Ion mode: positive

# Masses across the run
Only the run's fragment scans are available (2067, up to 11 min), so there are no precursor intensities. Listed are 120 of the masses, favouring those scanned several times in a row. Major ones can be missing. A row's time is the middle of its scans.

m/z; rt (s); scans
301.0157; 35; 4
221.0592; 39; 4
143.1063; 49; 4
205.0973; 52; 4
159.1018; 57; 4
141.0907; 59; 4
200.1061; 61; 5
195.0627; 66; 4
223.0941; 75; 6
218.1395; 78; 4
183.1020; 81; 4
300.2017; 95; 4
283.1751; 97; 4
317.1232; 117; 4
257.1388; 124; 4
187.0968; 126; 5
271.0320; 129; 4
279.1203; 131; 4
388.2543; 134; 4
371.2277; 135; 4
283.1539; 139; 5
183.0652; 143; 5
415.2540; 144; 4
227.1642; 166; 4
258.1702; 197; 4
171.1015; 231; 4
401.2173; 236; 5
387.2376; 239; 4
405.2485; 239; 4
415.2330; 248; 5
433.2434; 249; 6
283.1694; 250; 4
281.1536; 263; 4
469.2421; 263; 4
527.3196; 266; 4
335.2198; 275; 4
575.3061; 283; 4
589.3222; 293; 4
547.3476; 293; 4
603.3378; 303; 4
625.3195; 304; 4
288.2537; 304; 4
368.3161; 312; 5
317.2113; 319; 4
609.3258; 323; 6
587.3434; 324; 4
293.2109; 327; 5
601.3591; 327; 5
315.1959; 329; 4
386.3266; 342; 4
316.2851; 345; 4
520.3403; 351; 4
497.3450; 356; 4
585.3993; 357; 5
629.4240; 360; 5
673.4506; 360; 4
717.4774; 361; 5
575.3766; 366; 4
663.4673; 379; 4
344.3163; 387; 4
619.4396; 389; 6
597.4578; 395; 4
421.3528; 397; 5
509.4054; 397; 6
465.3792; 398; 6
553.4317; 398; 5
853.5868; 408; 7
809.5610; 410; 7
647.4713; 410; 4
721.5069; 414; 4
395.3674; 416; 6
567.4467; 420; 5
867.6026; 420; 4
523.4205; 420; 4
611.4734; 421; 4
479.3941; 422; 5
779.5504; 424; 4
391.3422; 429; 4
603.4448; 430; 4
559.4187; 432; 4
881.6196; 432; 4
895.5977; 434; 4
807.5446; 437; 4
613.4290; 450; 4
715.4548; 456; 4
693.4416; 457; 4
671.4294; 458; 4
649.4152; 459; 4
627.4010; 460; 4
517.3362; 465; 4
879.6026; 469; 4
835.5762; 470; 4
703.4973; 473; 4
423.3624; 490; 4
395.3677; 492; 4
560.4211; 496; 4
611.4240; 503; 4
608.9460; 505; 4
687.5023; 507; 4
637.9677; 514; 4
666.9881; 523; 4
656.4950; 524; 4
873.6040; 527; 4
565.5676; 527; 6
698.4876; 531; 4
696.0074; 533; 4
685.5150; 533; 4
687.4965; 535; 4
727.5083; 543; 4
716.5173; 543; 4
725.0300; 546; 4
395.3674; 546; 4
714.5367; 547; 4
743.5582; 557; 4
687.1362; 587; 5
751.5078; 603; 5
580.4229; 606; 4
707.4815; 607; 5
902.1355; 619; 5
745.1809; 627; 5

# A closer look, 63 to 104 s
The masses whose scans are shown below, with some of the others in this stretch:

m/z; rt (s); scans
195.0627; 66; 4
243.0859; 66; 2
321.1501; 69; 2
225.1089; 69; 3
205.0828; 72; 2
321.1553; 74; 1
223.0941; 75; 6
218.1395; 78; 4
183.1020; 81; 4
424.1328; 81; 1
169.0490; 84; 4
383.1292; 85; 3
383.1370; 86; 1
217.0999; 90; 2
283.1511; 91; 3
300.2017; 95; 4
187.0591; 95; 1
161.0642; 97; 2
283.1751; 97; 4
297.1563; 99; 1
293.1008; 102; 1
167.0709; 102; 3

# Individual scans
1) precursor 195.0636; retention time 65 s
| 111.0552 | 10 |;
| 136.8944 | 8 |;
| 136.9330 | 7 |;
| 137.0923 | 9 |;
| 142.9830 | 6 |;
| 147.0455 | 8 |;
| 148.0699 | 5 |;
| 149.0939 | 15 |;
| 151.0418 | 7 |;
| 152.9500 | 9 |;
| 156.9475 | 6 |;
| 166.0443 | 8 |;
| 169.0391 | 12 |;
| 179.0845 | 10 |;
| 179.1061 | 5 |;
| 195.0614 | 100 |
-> Best ion formula, uncertain: C8H12NaO4+. A better scan would help confirm this.

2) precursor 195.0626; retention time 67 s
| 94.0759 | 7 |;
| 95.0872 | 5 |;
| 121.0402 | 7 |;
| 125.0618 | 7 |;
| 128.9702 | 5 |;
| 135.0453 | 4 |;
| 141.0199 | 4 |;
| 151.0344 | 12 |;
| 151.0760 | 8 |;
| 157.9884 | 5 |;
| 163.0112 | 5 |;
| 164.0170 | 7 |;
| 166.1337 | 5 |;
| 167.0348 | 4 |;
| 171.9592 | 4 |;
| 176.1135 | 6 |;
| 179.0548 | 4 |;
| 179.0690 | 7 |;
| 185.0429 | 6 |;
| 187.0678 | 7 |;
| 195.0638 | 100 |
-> Best ion formula, uncertain: C8H12NaO4+. A better scan would help confirm this.

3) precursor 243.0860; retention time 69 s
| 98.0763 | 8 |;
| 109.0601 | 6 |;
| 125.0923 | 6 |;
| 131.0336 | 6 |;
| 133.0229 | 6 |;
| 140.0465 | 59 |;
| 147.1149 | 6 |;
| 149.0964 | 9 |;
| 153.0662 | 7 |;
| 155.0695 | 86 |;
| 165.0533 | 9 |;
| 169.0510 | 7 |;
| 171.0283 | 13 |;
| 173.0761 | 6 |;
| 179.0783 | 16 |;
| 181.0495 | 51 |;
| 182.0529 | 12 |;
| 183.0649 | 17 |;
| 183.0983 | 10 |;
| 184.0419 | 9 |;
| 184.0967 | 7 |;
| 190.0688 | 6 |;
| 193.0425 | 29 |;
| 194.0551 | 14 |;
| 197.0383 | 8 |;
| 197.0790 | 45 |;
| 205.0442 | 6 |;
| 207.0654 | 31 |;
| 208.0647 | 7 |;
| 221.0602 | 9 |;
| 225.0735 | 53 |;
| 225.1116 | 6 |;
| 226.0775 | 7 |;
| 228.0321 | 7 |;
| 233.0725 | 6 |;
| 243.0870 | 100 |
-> Ion C11H15O6+, likely [M+H]+ of C11H14O6; structure open. Confidence 0.76.
Ranked candidates for C11H14O6 [M+H]+: 2,3-dihydroxy-1-(4-hydroxy-3,5-dimethoxyphenyl)propan-1-one, COc1cc(C(=O)C(O)CO)cc(OC)c1O: 0.21 | COc1cc(C(=O)C(O)CO)cc(CO)c1O: 0.07 | 4-hydroxy-2-(1-hydroxyethyl)-3,5-dimethoxybenzoic acid, COc1cc(C(=O)O)c(C(C)O)c(OC)c1O: 0.03 | none of these: 0.69
Peaks: 131.0336 = C5H7O4+ | 140.0465 = C7H8O3+• | 155.0695 = C8H11O3+ | 165.0533 = C9H9O3+ | 171.0283 = C7H7O5+ | 181.0495 = C9H9O4+ | 183.0649 = C9H11O4+ | 207.0654 = C11H11O4+ | 243.0870 = precursor

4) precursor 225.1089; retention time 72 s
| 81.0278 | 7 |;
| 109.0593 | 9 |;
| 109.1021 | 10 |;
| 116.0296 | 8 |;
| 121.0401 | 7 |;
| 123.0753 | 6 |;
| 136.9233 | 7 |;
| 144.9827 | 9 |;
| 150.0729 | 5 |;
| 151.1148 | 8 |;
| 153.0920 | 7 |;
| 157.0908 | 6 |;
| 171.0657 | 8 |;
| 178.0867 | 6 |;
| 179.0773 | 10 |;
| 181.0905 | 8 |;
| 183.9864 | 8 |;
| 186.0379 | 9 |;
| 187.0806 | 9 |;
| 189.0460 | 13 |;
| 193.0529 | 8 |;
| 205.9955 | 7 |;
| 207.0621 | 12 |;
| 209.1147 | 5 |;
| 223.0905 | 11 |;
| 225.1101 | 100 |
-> Best ion formula, uncertain: C10H18NaO4+. A better scan would help confirm this.

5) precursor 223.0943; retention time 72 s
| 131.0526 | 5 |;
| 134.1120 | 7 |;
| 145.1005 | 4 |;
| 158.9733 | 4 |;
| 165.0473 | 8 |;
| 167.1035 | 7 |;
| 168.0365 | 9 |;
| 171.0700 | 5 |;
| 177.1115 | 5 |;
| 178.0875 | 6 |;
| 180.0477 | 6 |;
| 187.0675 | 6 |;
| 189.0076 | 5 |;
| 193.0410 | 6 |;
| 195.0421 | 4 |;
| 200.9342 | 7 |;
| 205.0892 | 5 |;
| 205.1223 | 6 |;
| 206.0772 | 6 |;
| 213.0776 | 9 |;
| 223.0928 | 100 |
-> Best ion formula, uncertain: C10H16NaO4+. A better scan would help confirm this.

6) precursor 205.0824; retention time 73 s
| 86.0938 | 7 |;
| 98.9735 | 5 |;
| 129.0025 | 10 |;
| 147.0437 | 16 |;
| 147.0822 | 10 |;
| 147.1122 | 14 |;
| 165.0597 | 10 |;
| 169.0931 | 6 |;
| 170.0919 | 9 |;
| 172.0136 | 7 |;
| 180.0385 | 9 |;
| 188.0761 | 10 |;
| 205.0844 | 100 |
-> Best ion formula, uncertain: C10H14NaO3+. A better scan would help confirm this.

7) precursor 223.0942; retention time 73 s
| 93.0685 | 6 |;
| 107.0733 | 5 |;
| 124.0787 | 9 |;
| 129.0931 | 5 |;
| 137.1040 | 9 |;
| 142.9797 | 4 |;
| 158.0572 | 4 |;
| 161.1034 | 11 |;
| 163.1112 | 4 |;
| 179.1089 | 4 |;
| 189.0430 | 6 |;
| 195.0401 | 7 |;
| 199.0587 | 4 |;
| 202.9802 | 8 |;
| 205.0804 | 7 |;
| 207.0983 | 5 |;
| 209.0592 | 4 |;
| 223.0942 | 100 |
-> Best ion formula, uncertain: C10H16NaO4+. A better scan would help confirm this.

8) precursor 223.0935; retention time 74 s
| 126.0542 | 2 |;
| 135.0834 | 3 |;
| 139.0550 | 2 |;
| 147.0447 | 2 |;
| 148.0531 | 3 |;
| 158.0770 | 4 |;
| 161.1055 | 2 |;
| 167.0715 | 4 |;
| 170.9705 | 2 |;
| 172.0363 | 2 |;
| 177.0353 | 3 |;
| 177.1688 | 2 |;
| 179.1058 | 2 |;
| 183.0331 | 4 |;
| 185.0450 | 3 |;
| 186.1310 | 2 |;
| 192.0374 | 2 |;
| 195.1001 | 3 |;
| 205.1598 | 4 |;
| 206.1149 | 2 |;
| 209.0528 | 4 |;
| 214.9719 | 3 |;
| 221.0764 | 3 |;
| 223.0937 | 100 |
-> Best ion formula, uncertain: C10H16NaO4+. A better scan would help confirm this.

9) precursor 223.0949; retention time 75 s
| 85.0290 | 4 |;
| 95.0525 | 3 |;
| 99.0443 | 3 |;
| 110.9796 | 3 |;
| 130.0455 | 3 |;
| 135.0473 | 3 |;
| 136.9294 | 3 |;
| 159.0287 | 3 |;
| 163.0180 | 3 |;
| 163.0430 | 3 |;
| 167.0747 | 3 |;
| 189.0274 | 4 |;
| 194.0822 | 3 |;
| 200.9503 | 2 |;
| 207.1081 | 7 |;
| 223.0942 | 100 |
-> Best ion formula, uncertain: C10H16NaO4+. A better scan would help confirm this.

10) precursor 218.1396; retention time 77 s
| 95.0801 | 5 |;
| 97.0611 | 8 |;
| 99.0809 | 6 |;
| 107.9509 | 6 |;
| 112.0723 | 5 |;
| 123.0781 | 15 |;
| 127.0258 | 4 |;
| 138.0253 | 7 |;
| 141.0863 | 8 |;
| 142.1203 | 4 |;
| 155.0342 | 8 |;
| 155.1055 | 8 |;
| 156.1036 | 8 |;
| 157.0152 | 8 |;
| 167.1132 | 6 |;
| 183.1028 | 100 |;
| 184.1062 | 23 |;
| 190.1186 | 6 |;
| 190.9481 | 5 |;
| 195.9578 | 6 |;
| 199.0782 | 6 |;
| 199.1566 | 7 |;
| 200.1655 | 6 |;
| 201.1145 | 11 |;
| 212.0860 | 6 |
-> Best ion formula, uncertain: C10H20NO4+. A better scan would help confirm this.

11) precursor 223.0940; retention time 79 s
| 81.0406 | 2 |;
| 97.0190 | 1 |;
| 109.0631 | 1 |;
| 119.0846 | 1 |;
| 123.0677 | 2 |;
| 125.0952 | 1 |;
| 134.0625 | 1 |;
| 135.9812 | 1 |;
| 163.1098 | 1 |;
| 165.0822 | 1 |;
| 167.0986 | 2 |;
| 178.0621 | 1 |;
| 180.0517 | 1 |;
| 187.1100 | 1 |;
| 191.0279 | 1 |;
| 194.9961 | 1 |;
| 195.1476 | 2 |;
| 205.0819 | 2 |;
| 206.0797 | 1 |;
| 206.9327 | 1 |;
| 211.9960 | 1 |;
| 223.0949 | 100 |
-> Best ion formula, uncertain: C10H16NaO4+. A better scan would help confirm this.

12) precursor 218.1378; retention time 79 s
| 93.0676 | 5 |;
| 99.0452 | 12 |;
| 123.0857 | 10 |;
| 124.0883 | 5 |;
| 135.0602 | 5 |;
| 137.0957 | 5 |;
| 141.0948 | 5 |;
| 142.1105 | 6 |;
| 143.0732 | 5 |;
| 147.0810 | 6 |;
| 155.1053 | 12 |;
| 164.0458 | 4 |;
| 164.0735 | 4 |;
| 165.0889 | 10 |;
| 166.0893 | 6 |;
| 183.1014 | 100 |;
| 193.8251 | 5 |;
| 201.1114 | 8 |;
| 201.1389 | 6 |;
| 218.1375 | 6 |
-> Best ion formula, uncertain: C10H20NO4+. Confidence 0.57.
Peaks: 137.0957 = C9H13O+ | 147.0810 = C10H11O+ | 155.1053 = C9H15O2+ | 183.1014 = C10H15O3+ | 201.1114 = C10H17O4+ | 218.1375 = precursor

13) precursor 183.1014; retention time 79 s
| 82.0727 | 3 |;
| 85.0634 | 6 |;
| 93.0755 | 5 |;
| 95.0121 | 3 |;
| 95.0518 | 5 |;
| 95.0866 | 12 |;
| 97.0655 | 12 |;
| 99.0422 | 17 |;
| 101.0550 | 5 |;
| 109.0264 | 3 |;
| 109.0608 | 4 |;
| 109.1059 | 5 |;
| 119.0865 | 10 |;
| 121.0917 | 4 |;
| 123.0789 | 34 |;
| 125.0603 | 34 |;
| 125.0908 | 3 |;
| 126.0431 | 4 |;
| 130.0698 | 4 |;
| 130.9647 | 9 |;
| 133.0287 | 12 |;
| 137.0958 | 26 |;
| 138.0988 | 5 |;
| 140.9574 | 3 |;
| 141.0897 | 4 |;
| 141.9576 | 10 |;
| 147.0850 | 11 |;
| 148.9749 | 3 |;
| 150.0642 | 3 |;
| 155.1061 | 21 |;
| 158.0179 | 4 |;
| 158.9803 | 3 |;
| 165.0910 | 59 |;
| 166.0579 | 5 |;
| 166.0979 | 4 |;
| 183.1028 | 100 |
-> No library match. Formula: undetermined. Neutral losses: H2O to 165.0910, CO to 155.1061, CH2O2 to 137.0958, C2H4O2 to 123.0789. Low-mass fragments fit 165.0910 C10H13O2+, 155.1061 C9H15O2+, 137.0958 C9H13O+.

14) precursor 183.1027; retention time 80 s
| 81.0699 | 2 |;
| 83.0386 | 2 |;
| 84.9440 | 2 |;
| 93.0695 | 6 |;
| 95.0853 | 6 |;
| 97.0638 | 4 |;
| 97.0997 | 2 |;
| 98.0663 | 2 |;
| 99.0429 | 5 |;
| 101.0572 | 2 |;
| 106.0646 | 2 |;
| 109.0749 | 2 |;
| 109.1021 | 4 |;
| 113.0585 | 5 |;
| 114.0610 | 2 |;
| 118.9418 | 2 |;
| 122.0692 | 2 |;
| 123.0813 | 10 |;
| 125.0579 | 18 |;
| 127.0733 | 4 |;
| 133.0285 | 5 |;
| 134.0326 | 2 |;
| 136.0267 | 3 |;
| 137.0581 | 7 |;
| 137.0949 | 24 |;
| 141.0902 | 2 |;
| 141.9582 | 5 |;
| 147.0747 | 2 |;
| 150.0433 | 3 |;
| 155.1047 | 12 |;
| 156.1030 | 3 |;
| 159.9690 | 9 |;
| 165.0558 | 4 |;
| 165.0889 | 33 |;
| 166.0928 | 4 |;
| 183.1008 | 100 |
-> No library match. Formula: undetermined. Neutral losses: C2H4O2 to 123.0813, C2H2O3 to 109.1021. Low-mass fragments fit 106.0646 C7H8N+, 95.0853 C7H11+, 93.0695 C7H9+, 81.0699 C6H9+.

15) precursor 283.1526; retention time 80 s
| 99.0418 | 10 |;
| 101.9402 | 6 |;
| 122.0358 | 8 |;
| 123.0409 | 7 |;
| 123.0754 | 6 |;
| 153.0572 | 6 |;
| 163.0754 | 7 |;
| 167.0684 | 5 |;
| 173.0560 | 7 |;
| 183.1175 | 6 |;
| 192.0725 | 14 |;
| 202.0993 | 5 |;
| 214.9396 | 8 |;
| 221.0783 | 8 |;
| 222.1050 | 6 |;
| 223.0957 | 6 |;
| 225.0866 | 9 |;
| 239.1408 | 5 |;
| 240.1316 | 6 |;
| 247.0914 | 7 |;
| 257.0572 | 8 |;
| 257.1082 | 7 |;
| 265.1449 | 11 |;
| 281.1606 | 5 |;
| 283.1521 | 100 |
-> Best ion formula, uncertain: C15H23O5+. A better scan would help confirm this.

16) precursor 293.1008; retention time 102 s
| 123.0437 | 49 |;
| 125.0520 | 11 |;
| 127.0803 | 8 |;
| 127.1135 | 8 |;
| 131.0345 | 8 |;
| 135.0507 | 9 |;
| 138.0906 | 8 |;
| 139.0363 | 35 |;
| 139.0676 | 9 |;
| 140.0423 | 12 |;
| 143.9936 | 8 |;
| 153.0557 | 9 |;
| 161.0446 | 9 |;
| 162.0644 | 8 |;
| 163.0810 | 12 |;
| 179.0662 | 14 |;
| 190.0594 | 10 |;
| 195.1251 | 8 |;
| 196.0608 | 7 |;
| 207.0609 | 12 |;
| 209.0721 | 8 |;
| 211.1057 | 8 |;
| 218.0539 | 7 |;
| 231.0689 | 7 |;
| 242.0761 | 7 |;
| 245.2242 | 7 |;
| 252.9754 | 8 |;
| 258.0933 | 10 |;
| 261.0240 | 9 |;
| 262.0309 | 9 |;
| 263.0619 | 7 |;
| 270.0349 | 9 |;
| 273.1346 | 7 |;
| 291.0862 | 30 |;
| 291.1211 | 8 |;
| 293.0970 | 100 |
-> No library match. Formula: undetermined. Low-mass fragments fit 123.0437 C7H7O2+.

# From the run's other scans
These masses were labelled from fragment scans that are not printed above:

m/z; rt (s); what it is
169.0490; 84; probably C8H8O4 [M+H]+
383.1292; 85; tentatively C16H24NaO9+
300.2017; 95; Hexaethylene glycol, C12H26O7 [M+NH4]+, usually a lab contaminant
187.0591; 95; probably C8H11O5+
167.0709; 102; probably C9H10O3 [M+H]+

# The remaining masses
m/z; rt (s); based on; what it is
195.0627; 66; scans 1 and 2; tentatively C8H12NaO4+
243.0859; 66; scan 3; probably C11H14O6 [M+H]+
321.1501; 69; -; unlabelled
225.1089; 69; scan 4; tentatively C10H18NaO4+
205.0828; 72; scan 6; tentatively C10H14NaO3+
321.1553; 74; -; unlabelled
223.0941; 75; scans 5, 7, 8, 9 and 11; tentatively C10H16NaO4+
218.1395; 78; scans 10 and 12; tentatively C10H20NO4+
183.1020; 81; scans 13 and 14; unlabelled
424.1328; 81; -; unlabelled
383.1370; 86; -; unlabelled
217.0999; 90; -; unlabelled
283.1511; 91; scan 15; tentatively C15H23O5+
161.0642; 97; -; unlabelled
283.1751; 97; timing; probably [M+H]+ of the molecule that gives 300.2017 (Hexaethylene glycol), usually a lab contaminant
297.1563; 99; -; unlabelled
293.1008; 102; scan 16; unlabelled

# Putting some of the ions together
- At 95 s, 2 masses probably come from one molecule, Hexaethylene glycol (C12H26O7), usually a lab contaminant: 300.2017 [M+NH4]+ and 283.1751 [M+H]+.